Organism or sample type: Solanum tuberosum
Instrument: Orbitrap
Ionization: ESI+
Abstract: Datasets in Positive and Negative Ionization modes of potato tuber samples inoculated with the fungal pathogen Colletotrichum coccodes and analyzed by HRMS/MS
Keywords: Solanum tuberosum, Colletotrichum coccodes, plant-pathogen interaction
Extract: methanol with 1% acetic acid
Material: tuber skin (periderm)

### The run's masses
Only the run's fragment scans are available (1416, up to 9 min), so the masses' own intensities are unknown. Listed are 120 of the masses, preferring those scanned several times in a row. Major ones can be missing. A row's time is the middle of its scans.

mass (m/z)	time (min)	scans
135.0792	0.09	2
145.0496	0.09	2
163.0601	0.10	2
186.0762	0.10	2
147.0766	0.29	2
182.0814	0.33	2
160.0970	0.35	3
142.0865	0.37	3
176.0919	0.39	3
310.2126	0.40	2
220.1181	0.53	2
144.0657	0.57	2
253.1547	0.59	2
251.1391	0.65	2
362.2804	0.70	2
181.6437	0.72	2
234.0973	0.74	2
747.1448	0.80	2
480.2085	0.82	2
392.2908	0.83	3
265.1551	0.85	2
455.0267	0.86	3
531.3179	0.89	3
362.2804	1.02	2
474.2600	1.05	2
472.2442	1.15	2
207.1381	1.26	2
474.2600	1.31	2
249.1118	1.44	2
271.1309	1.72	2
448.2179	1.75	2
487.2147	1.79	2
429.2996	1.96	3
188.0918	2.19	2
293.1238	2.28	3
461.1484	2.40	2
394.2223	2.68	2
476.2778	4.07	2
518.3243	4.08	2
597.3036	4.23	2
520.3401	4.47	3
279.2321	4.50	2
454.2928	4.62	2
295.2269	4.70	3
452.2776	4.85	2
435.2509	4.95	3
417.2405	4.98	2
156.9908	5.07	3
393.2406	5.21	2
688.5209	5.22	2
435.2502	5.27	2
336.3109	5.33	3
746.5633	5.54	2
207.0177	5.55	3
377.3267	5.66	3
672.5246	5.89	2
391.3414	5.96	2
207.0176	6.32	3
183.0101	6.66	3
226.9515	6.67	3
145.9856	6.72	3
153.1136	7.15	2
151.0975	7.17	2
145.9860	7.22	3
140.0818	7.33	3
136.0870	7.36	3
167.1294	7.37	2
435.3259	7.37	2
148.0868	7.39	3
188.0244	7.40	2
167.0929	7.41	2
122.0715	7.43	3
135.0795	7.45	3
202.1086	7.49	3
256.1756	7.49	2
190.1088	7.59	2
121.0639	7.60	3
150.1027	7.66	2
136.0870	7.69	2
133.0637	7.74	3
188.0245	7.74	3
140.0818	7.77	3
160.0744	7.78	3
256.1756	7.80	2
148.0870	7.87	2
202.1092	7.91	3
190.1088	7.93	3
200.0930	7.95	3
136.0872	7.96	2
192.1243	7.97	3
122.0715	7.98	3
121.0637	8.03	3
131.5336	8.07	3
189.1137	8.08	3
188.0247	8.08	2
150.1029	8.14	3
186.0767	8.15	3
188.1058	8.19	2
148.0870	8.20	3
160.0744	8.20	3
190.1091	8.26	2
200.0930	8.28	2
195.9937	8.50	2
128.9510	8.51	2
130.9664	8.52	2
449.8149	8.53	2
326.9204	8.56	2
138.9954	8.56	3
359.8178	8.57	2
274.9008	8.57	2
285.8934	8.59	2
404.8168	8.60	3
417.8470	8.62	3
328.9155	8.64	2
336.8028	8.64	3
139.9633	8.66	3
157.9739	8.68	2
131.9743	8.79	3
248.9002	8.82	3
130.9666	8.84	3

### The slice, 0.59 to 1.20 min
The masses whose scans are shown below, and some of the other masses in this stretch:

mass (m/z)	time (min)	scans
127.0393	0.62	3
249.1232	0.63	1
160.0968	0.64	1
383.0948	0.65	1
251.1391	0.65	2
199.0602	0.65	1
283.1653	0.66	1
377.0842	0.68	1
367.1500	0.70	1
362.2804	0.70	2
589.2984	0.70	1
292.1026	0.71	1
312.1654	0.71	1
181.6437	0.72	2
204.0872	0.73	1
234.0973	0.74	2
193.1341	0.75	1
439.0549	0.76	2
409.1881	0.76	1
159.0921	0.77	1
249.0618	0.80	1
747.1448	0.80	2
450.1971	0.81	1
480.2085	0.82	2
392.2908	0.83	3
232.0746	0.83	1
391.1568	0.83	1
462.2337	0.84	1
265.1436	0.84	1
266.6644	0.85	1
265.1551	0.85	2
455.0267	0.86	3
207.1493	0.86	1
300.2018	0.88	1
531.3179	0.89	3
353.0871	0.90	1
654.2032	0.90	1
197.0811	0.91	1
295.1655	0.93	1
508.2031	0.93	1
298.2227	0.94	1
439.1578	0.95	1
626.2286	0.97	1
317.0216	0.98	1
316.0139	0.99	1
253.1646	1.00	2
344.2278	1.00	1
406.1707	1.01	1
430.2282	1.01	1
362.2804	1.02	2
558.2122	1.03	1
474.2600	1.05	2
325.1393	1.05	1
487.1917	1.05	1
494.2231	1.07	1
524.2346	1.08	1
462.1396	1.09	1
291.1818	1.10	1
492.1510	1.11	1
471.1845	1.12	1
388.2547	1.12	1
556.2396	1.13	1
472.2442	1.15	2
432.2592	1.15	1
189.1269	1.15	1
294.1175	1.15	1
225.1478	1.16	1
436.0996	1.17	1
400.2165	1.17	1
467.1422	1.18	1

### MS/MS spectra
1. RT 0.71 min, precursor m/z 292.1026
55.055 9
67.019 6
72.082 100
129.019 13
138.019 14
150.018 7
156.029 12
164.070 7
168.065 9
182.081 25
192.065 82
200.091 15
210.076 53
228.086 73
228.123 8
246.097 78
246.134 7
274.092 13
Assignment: The ion is C11H18NO8+. Class: Carboxylic acids and derivatives.
Fragment ions:
  55.055 C4H7+
  67.019 C4H3O+
  72.082 C4H10N+
  129.019 C5H5O4+ (C6H13NO4 lost)
  138.019 C6H4NO3+
  150.018 C7H4NO3+
  156.029 C6H6NO4+ (C5H12O4 lost)
  164.070 C9H10NO2+
  168.065 C8H10NO3+ (C3H8O5 lost)
  182.081 C9H12NO3+ (C2H6O5 lost)
  192.065 C10H10NO3+
  210.076 C10H12NO4+
  228.086 C10H14NO5+ (CH2O2 + H2O lost)
  246.097 C10H16NO6+ (CH2O2 lost)
  274.092 C11H16NO7+ (H2O lost)

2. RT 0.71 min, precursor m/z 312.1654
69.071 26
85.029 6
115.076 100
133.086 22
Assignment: Ion C12H26NO8+, likely [M+NH4]+ of C12H22O8; structure open.
Fragment ions:
  69.071 C5H9+
  85.029 C4H5O2+
  115.076 C6H11O2+ (C6H15NO6 lost)
  133.086 C6H13O3+ (C6H13NO5 lost)

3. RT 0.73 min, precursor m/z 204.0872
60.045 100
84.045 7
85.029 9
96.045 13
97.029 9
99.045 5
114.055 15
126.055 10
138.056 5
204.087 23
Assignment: The ion is C8H14NO5+. Class: Organooxygen compounds.
Fragment ions:
  60.045 C2H6NO+ (C6H8O4 lost)
  84.045 C4H6NO+ (C4H8O4 lost)
  85.029 C4H5O2+ (C4H9NO3 lost)
  96.045 C5H6NO+ (C3H8O4 lost)
  97.029 C5H5O2+ (C3H9NO3 lost)
  99.045 C5H7O2+ (C3H7NO3 lost)
  114.055 C5H8NO2+ (C3H6O3 lost)
  126.055 C6H8NO2+ (C2H6O3 lost)
  138.056 C7H8NO2+
  204.087 precursor

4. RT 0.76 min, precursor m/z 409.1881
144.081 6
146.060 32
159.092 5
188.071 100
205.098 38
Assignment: The ion is C22H25N4O4+. Class: Indoles and derivatives.
Fragment ions:
  144.081 C10H10N+
  146.060 C9H8NO+
  159.092 C10H11N2+
  188.071 C11H10NO2+
  205.098 C11H13N2O2+

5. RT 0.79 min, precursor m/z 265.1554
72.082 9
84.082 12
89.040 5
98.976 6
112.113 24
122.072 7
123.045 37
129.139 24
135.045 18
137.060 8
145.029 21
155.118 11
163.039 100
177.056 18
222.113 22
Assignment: Ion C14H21N2O3+, likely [M+H]+ of C14H20N2O3; structure open.
Fragment ions:
  72.082 C4H10N+ (C10H11NO3 lost)
  84.082 C5H10N+ (C9H11NO3 lost)
  89.040 C7H5+ (C7H16N2O3 lost)
  112.113 C7H14N+ (C7H7NO3 lost)
  123.045 C7H7O2+ (C7H14N2O lost)
  129.139 C7H17N2+ (C7H4O3 lost)
  135.045 C8H7O2+ (C6H14N2O lost)
  137.060 C8H9O2+ (C6H12N2O lost)
  145.029 C9H5O2+
  155.118 C8H15N2O+ (C6H6O2 lost)
  163.039 C9H7O3+ (C5H14N2 lost)
  177.056 C10H9O3+ (C4H12N2 lost)
  222.113 C12H16NO3+ (C2H5N lost)
Ranked candidates for C14H20N2O3 [M+H]+:
  N-(5-aminopentyl)-3-(3,4-dihydroxyphenyl)prop-2-enamide, NCCCCCNC(=O)C=Cc1ccc(O)c(O)c1 (in silico) (0.20)
  COc1ccc(C=CC(=O)NCCCCN)cc1O (0.07)
  none of these (0.73)

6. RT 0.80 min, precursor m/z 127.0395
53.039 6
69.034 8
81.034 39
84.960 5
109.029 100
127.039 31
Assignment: The ion is C6H7O3+.
Fragment ions:
  53.039 C4H5+ (C2H2O3 lost)
  69.034 C4H5O+ (C2H2O2 lost)
  81.034 C5H5O+ (CH2O2 lost)
  109.029 C6H5O2+ (H2O lost)
  127.039 precursor

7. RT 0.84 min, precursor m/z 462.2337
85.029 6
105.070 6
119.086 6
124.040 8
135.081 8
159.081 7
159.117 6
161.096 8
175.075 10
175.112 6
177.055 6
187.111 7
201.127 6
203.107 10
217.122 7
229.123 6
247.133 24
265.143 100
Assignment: Ion C21H36NO10+, likely [M+NH4]+ of C21H32O10; structure open. Class: Prenol lipids.
Fragment ions:
  85.029 C4H5O2+
  105.070 C8H9+
  119.086 C9H11+
  135.081 C9H11O+
  159.081 C11H11O+
  159.117 C12H15+
  161.096 C11H13O+
  175.075 C11H11O2+
  175.112 C12H15O+
  177.055 C10H9O3+
  187.111 C13H15O+
  201.127 C14H17O+
  203.107 C13H15O2+
  229.123 C15H17O2+
  247.133 C15H19O3+
  265.143 C15H21O4+ (C6H15NO6 lost)
Ranked candidates for C21H32O10 [M+NH4]+:
  dihydrophaseic acid 4-O-glucoside, CC(C=CC1(O)C2(C)COC1(C)CC(OC1OC(CO)C(O)C(O)C1O)C2)=CC(=O)O (0.27)
  CC1C2(OC3OC(CO)C(O)C(O)C3O)CC34CC(=O)OC3(CC(O)C4C)C1(C)CO2 (0.05)
  none of these (0.68)

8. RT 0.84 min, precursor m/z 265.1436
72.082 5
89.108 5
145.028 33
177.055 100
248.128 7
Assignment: Ion C15H21O4+, likely [M+H]+ of C15H20O4; structure open. Class: Cinnamic acids and derivatives.
Fragment ions:
  145.028 C9H5O2+
  177.055 C10H9O3+ (C5H12O lost)
Ranked candidates for C15H20O4 [M+H]+:
  CCC(C)COC(=O)C=Cc1ccc(O)c(OC)c1 (0.09)
  COc1cc(C=CC(=O)OCCC(C)C)ccc1O (0.06)
  pentyl 3-(4-hydroxy-3-methoxyphenyl)prop-2-enoate, CCCCCOC(=O)C=Cc1ccc(O)c(OC)c1 (0.03)
  none of these (0.82)

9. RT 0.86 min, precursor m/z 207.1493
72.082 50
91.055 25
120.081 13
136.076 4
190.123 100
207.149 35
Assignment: Ion C12H19N2O+, likely [M+H]+ of C12H18N2O; structure open. Class: Benzene and substituted derivatives.
Fragment ions:
  72.082 C4H10N+ (C8H9NO lost)
  91.055 C7H7+ (C5H12N2O lost)
  120.081 C8H10N+ (C4H9NO lost)
  136.076 C8H10NO+ (C4H9N lost)
  190.123 C12H16NO+ (NH3 lost)
  207.149 precursor
Ranked candidates for C12H18N2O [M+H]+:
  N-(4-aminobutyl)-2-phenylacetamide, NCCCCNC(=O)Cc1ccccc1 (in silico) (0.22)
  none of these (0.78)

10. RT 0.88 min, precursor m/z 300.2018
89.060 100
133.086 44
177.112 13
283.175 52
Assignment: [M+NH4]+ of C12H26O7: Hexaethylene glycol, OCCOCCOCCOCCOCCOCCO.
Fragment ions:
  89.060 C4H9O2+ from *CCOCCO
  133.086 C6H13O3+ from *CCOCCOCCO
  283.175 C12H27O7+ (NH3 lost)
Ranked candidates for C12H26O7 [M+NH4]+:
  Hexaethylene glycol, OCCOCCOCCOCCOCCOCCO (0.94)
  none of these (0.06)

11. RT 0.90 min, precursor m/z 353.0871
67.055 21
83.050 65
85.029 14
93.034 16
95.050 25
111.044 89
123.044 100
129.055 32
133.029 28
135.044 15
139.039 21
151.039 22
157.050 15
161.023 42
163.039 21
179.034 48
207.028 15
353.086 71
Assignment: Ion C16H17O9+, likely [M+H]+ of C16H16O9; structure open.
Fragment ions:
  67.055 C5H7+
  83.050 C5H7O+
  85.029 C4H5O2+
  93.034 C6H5O+
  95.050 C6H7O+
  111.044 C6H7O2+
  123.044 C7H7O2+
  129.055 C6H9O3+
  133.029 C8H5O2+
  135.044 C8H7O2+
  139.039 C7H7O3+
  151.039 C8H7O3+
  157.050 C7H9O4+ (C9H8O5 lost)
  161.023 C9H5O3+ (C7H12O6 lost)
  163.039 C9H7O3+ (C7H10O6 lost)
  179.034 C9H7O4+ (C7H10O5 lost)
  353.086 precursor
Ranked candidates for C16H16O9 [M+H]+:
  Chlorogenoquinone (Not validated), O=C(C=CC1=CC(=O)C(=O)C=C1)OC1CC(O)(C(=O)O)CC(O)C1O (0.30)
  none of these (0.70)

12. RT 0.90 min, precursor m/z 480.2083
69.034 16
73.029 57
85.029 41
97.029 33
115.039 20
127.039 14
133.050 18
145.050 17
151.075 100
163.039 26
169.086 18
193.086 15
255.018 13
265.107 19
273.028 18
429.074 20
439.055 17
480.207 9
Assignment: Ion C20H34NO12+, likely [M+NH4]+ of C20H30O12; structure open.
Fragment ions:
  69.034 C4H5O+
  73.029 C3H5O2+
  85.029 C4H5O2+
  97.029 C5H5O2+
  115.039 C5H7O3+
  127.039 C6H7O3+
  133.050 C5H9O4+
  145.050 C6H9O4+
  151.075 C9H11O2+
  163.039 C9H7O3+
  169.086 C9H13O3+
  193.086 C11H13O3+
  480.207 precursor
Ranked candidates for C20H30O12 [M+NH4]+:
  COc1ccc(CCOC2OC(COC3OCC(O)C(O)C3O)C(O)C(O)C2O)cc1O (in silico) (0.04)
  COc1cc(CCOC2OC(COC3OCC(O)C(O)C3O)C(O)C(O)C2O)ccc1O (in silico) (0.04)
  COc1cc(CCO)ccc1OC1OC(COC2OCC(O)C(O)C2O)C(O)C(O)C1O (in silico) (0.03)
  none of these (0.89)

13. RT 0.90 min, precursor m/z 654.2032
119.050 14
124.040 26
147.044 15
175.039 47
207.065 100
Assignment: Tentative composition C29H36NO16+.
Fragment ions:
  119.050 C8H7O+
  124.040 C6H6NO2+
  147.044 C9H7O2+
  175.039 C10H7O3+
  207.065 C11H11O4+

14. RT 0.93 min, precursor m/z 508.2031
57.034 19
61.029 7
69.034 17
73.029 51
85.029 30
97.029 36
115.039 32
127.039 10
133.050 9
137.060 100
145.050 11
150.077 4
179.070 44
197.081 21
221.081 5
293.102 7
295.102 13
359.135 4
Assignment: Ion C21H34NO13+, likely [M+NH4]+ of C21H30O13; structure open. Class: Organooxygen compounds.
Fragment ions:
  57.034 C3H5O+
  61.029 C2H5O2+
  69.034 C4H5O+
  73.029 C3H5O2+
  85.029 C4H5O2+
  97.029 C5H5O2+
  115.039 C5H7O3+
  127.039 C6H7O3+
  133.050 C5H9O4+
  137.060 C8H9O2+
  145.050 C6H9O4+
  150.077 C5H12NO4+
  179.070 C10H11O3+
  197.081 C10H13O4+
  221.081 C12H13O4+
  295.102 C11H19O9+
  359.135 C16H23O9+ (C5H11NO4 lost)
Ranked candidates for C21H30O13 [M+NH4]+:
  COc1cc(CCC(=O)O)ccc1OC1OC(COC2OCC(O)C(O)C2O)C(O)C(O)C1O (in silico) (0.10)
  none of these (0.90)

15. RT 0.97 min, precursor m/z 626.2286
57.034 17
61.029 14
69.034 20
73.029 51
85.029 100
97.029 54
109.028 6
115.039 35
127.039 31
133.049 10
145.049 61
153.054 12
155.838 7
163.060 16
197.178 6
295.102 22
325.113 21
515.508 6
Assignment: Ion C25H40NO17+, likely [M+NH4]+ of C25H36O17; structure open.
Fragment ions:
  57.034 C3H5O+
  61.029 C2H5O2+
  69.034 C4H5O+
  73.029 C3H5O2+
  85.029 C4H5O2+
  97.029 C5H5O2+
  109.028 C6H5O2+
  115.039 C5H7O3+
  127.039 C6H7O3+
  133.049 C5H9O4+
  145.049 C6H9O4+
  153.054 C8H9O3+
  163.060 C6H11O5+
  325.113 C12H21O10+

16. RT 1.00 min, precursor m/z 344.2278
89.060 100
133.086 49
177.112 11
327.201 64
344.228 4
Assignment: [M+NH4]+ of C14H30O8: heptaethylene glycol, OCCOCCOCCOCCOCCOCCOCCO. Class: Organooxygen compounds.
Fragment ions:
  89.060 C4H9O2+ from *CCOCCO
  133.086 C6H13O3+ from *CCOCCOCCO
  177.112 C8H17O4+ from *CCOCCOCCOCCO
  327.201 C14H31O8+ (NH3 lost)
  344.228 precursor
Ranked candidates for C14H30O8 [M+NH4]+:
  heptaethylene glycol, OCCOCCOCCOCCOCCOCCOCCO (0.96)
  none of these (0.04)

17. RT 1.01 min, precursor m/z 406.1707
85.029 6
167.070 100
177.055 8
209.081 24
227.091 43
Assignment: Ion C17H28NO10+, likely [M+NH4]+ of C17H24O10; structure open. Class: Organooxygen compounds.
Fragment ions:
  85.029 C4H5O2+
  167.070 C9H11O3+
  177.055 C10H9O3+
  209.081 C11H13O4+ (C6H15NO6 lost)
Ranked candidates for C17H24O10 [M+NH4]+:
  COc1cc(CCC(=O)O)cc(OC)c1OC1OC(CO)C(O)C(O)C1O (in silico) (0.16)
  COc1cc(CCC(=O)OC2OC(CO)C(O)C(O)C2O)cc(OC)c1O (in silico) (0.03)
  none of these (0.81)

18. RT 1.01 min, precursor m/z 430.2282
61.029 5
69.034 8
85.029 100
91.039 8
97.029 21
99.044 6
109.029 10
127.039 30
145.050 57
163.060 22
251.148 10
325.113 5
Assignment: Ion C17H36NO11+, likely [M+NH4]+ of C17H32O11; structure open. Class: Fatty Acyls.
Fragment ions:
  61.029 C2H5O2+
  69.034 C4H5O+
  85.029 C4H5O2+
  91.039 C3H7O3+
  97.029 C5H5O2+
  99.044 C5H7O2+
  109.029 C6H5O2+
  127.039 C6H7O3+
  145.050 C6H9O4+
  163.060 C6H11O5+
Ranked candidates for C17H32O11 [M+NH4]+:
  CCCCCOC1OC(CO)C(OC2OC(CO)C(O)C(O)C2O)C(O)C1O (0.06)
  CCCC(C)OC1OC(COC2OC(CO)C(O)C(O)C2O)C(O)C(O)C1O (0.04)
  Isopentyl gentiobioside, CC(C)CCOC1OC(COC2OC(CO)C(O)C(O)C2O)C(O)C(O)C1O (0.03)
  none of these (0.87)

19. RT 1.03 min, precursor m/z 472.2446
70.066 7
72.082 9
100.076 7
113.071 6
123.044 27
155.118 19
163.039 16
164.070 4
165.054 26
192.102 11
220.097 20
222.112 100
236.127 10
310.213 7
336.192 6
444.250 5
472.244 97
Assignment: Ion C25H34N3O6+, likely [M+H]+ of C25H33N3O6; structure open.
Fragment ions:
  70.066 C4H8N+
  72.082 C4H10N+
  100.076 C5H10NO+
  113.071 C5H9N2O+
  123.044 C7H7O2+
  155.118 C8H15N2O+
  163.039 C9H7O3+
  165.054 C9H9O3+
  192.102 C11H14NO2+
  220.097 C12H14NO3+
  222.112 C12H16NO3+
  310.213 C16H28N3O3+ (C9H6O3 lost)
  336.192 C17H26N3O4+ (C8H8O2 lost)
  444.250 C24H34N3O5+ (CO lost)
  472.244 precursor
Ranked candidates for C25H33N3O6 [M+H]+:
  O=C(C=Cc1ccc(O)c(O)c1)NCCCNCCCCNC(=O)CCc1ccc(O)c(O)c1 (0.49)
  NCCCNCCCCN(C(=O)C=Cc1ccc(O)c(O)c1)C(=O)CCc1ccc(O)c(O)c1 (0.05)
  O=C1CCc2cc(O)c(O)cc2C(c2ccc(O)c(O)c2)CC(=O)NCCCCNCCCN1 (0.04)
  none of these (0.42)

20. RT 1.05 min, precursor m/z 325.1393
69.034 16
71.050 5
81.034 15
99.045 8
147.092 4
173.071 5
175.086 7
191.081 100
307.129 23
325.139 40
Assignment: The ion is C15H21N2O6+. Class: Diazanaphthalenes.
Fragment ions:
  69.034 C4H5O+
  71.050 C4H7O+
  81.034 C5H5O+
  99.045 C5H7O2+
  147.092 C9H11N2+ (C6H10O6 lost)
  173.071 C10H9N2O+ (C5H12O5 lost)
  175.086 C10H11N2O+ (C5H10O5 lost)
  191.081 C10H11N2O2+ (C5H10O4 lost)
  307.129 C15H19N2O5+ (H2O lost)
  325.139 precursor

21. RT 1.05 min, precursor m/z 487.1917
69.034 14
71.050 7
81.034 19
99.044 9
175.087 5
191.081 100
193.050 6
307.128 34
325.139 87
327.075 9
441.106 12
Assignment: The ion is C21H31N2O11+.
Fragment ions:
  69.034 C4H5O+
  71.050 C4H7O+
  81.034 C5H5O+
  99.044 C5H7O2+
  175.087 C10H11N2O+
  191.081 C10H11N2O2+
  193.050 C10H9O4+
  307.128 C15H19N2O5+ (C6H12O6 lost)
  325.139 C15H21N2O6+ (C6H10O5 lost)

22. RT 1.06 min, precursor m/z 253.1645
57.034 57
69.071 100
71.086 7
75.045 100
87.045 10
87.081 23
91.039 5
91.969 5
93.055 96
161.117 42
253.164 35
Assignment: Ion C11H25O6+, likely [M+H]+ of C11H24O6; structure open.
Fragment ions:
  57.034 C3H5O+
  69.071 C5H9+
  71.086 C5H11+ (C6H14O6 lost)
  75.045 C3H7O2+ (C8H18O4 lost)
  87.045 C4H7O2+
  87.081 C5H11O+ (C6H14O5 lost)
  91.039 C3H7O3+ (C8H18O3 lost)
  93.055 C3H9O3+ (C8H16O3 lost)
  161.117 C8H17O3+ (C3H8O3 lost)
  253.164 precursor
Ranked candidates for C11H24O6 [M+H]+:
  CC(C)(COCC(O)CO)COCC(O)CO (0.18)
  3-[5-(2,3-dihydroxypropoxy)pentoxy]propane-1,2-diol, OCC(O)COCCCCCOCC(O)CO (0.13)
  3-[2-(2,3-dihydroxypropoxymethyl)butoxy]propane-1,2-diol, CCC(COCC(O)CO)COCC(O)CO (0.07)
  none of these (0.62)

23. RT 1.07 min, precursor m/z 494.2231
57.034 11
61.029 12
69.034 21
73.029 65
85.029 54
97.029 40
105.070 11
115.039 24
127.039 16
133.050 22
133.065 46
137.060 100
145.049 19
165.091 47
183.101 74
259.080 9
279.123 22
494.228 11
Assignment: Ion C21H36NO12+, likely [M+NH4]+ of C21H32O12; structure open.
Fragment ions:
  57.034 C3H5O+
  61.029 C2H5O2+
  69.034 C4H5O+
  73.029 C3H5O2+
  85.029 C4H5O2+
  97.029 C5H5O2+
  105.070 C8H9+
  115.039 C5H7O3+
  127.039 C6H7O3+
  133.050 C5H9O4+
  133.065 C9H9O+
  137.060 C8H9O2+
  145.049 C6H9O4+
  165.091 C10H13O2+
  183.101 C10H15O3+
  494.228 precursor
Ranked candidates for C21H32O12 [M+NH4]+:
  COc1cc(CCCO)ccc1OC1OC(COC2OCC(O)C(O)C2O)C(O)C(O)C1O (in silico) (0.17)
  none of these (0.83)

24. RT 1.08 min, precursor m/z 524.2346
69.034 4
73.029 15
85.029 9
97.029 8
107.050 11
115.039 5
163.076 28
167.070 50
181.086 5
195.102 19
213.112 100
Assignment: Ion C22H38NO13+, likely [M+NH4]+ of C22H34O13; structure open. Class: Organooxygen compounds.
Fragment ions:
  69.034 C4H5O+
  73.029 C3H5O2+
  85.029 C4H5O2+
  97.029 C5H5O2+
  107.050 C7H7O+
  115.039 C5H7O3+
  163.076 C10H11O2+
  167.070 C9H11O3+
  181.086 C10H13O3+
  195.102 C11H15O3+
  213.112 C11H17O4+
Ranked candidates for C22H34O13 [M+NH4]+:
  COc1cc(CCCO)cc(OC)c1OC1OC(COC2OCC(O)C(O)C2O)C(O)C(O)C1O (in silico) (0.14)
  none of these (0.86)

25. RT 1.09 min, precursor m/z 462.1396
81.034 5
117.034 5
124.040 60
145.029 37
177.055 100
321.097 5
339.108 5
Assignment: The ion is C22H24NO10+. Class: Cinnamic acids and derivatives.
Fragment ions:
  81.034 C5H5O+
  117.034 C8H5O+
  124.040 C6H6NO2+
  145.029 C9H5O2+
  177.055 C10H9O3+
  321.097 C16H17O7+ (C6H7NO3 lost)
  339.108 C16H19O8+ (C6H5NO2 lost)

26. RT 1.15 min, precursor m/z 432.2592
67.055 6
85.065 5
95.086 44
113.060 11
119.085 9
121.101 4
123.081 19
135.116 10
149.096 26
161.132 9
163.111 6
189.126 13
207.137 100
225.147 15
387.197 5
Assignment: Low-mass fragments fit 119.085 C9H11+, 95.086 C7H11+, 85.065 C5H9O+, 67.055 C5H7+.

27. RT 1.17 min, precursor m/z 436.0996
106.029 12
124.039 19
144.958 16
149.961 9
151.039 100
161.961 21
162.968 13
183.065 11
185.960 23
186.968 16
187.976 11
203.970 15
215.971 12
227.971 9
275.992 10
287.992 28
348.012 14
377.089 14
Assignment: Likely calcium adduct ion: CaC15H23N3O8Na+.

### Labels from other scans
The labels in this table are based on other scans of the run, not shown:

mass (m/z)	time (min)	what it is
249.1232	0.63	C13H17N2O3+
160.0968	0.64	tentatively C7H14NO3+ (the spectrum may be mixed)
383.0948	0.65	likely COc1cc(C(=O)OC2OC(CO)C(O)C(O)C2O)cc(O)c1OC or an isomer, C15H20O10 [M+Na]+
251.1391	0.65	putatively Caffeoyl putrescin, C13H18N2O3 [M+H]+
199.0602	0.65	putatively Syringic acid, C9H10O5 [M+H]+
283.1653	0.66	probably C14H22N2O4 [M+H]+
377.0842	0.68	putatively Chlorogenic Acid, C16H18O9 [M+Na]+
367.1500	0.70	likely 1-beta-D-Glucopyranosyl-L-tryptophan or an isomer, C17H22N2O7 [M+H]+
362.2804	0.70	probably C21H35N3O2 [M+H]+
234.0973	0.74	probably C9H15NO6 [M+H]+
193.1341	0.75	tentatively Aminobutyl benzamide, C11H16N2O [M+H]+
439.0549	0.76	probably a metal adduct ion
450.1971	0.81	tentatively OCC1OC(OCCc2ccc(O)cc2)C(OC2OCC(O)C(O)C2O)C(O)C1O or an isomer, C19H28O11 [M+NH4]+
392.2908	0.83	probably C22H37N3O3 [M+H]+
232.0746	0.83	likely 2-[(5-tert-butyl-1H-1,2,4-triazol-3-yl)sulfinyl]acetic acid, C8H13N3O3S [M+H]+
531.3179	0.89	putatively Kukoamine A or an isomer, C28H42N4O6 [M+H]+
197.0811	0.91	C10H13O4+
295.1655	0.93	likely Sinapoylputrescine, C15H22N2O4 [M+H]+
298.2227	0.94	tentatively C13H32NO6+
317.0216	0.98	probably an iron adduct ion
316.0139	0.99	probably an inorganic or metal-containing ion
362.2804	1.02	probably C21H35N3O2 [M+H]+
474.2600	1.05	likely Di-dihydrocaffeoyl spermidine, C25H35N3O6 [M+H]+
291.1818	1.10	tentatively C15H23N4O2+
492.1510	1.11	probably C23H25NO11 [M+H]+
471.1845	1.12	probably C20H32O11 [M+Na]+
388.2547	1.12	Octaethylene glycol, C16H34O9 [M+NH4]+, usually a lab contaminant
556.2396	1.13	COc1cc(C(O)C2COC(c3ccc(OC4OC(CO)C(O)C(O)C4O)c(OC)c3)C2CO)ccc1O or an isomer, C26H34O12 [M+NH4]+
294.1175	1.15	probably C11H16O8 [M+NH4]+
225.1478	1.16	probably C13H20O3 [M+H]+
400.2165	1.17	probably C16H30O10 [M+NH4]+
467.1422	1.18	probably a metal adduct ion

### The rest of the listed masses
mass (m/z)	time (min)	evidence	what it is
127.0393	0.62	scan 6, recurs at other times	C6H7O3+ (perhaps background, or a peak's tail)
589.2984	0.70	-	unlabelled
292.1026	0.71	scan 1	C11H18NO8+
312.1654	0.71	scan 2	probably C12H22O8 [M+NH4]+
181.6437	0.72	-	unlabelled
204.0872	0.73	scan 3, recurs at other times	C8H14NO5+ (perhaps background, or a peak's tail)
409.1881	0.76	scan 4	C22H25N4O4+
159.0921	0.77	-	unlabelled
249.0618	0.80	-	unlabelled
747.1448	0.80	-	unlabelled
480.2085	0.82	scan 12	probably C20H30O12 [M+NH4]+
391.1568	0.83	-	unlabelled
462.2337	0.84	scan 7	probably C21H32O10 [M+NH4]+
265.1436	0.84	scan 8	probably C15H20O4 [M+H]+
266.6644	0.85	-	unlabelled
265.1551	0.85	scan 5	probably C14H20N2O3 [M+H]+
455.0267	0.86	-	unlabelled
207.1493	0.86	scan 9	probably C12H18N2O [M+H]+
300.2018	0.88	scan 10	Hexaethylene glycol, C12H26O7 [M+NH4]+, usually a lab contaminant
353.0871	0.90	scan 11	probably C16H16O9 [M+H]+
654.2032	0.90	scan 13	tentatively C29H36NO16+
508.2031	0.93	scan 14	probably C21H30O13 [M+NH4]+
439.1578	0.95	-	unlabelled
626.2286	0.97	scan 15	probably C25H36O17 [M+NH4]+
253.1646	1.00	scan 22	probably C11H24O6 [M+H]+
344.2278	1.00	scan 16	heptaethylene glycol, C14H30O8 [M+NH4]+, usually a lab contaminant
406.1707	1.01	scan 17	probably C17H24O10 [M+NH4]+
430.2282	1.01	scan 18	probably C17H32O11 [M+NH4]+
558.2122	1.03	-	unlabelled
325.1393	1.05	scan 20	C15H21N2O6+
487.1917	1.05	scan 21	C21H31N2O11+
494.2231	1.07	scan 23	probably C21H32O12 [M+NH4]+
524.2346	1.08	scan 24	probably C22H34O13 [M+NH4]+
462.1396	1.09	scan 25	C22H24NO10+
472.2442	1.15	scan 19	probably C25H33N3O6 [M+H]+
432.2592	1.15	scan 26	unlabelled
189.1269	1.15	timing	probably [M+H-2H2O]+ of the molecule that gives 225.1478 (C13H20O3)
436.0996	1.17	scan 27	probably a calcium adduct ion

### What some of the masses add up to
- At 1.16 min, 2 masses probably come from one molecule, C13H20O3: 225.1478 [M+H]+ and 189.1269 [M+H-2H2O]+.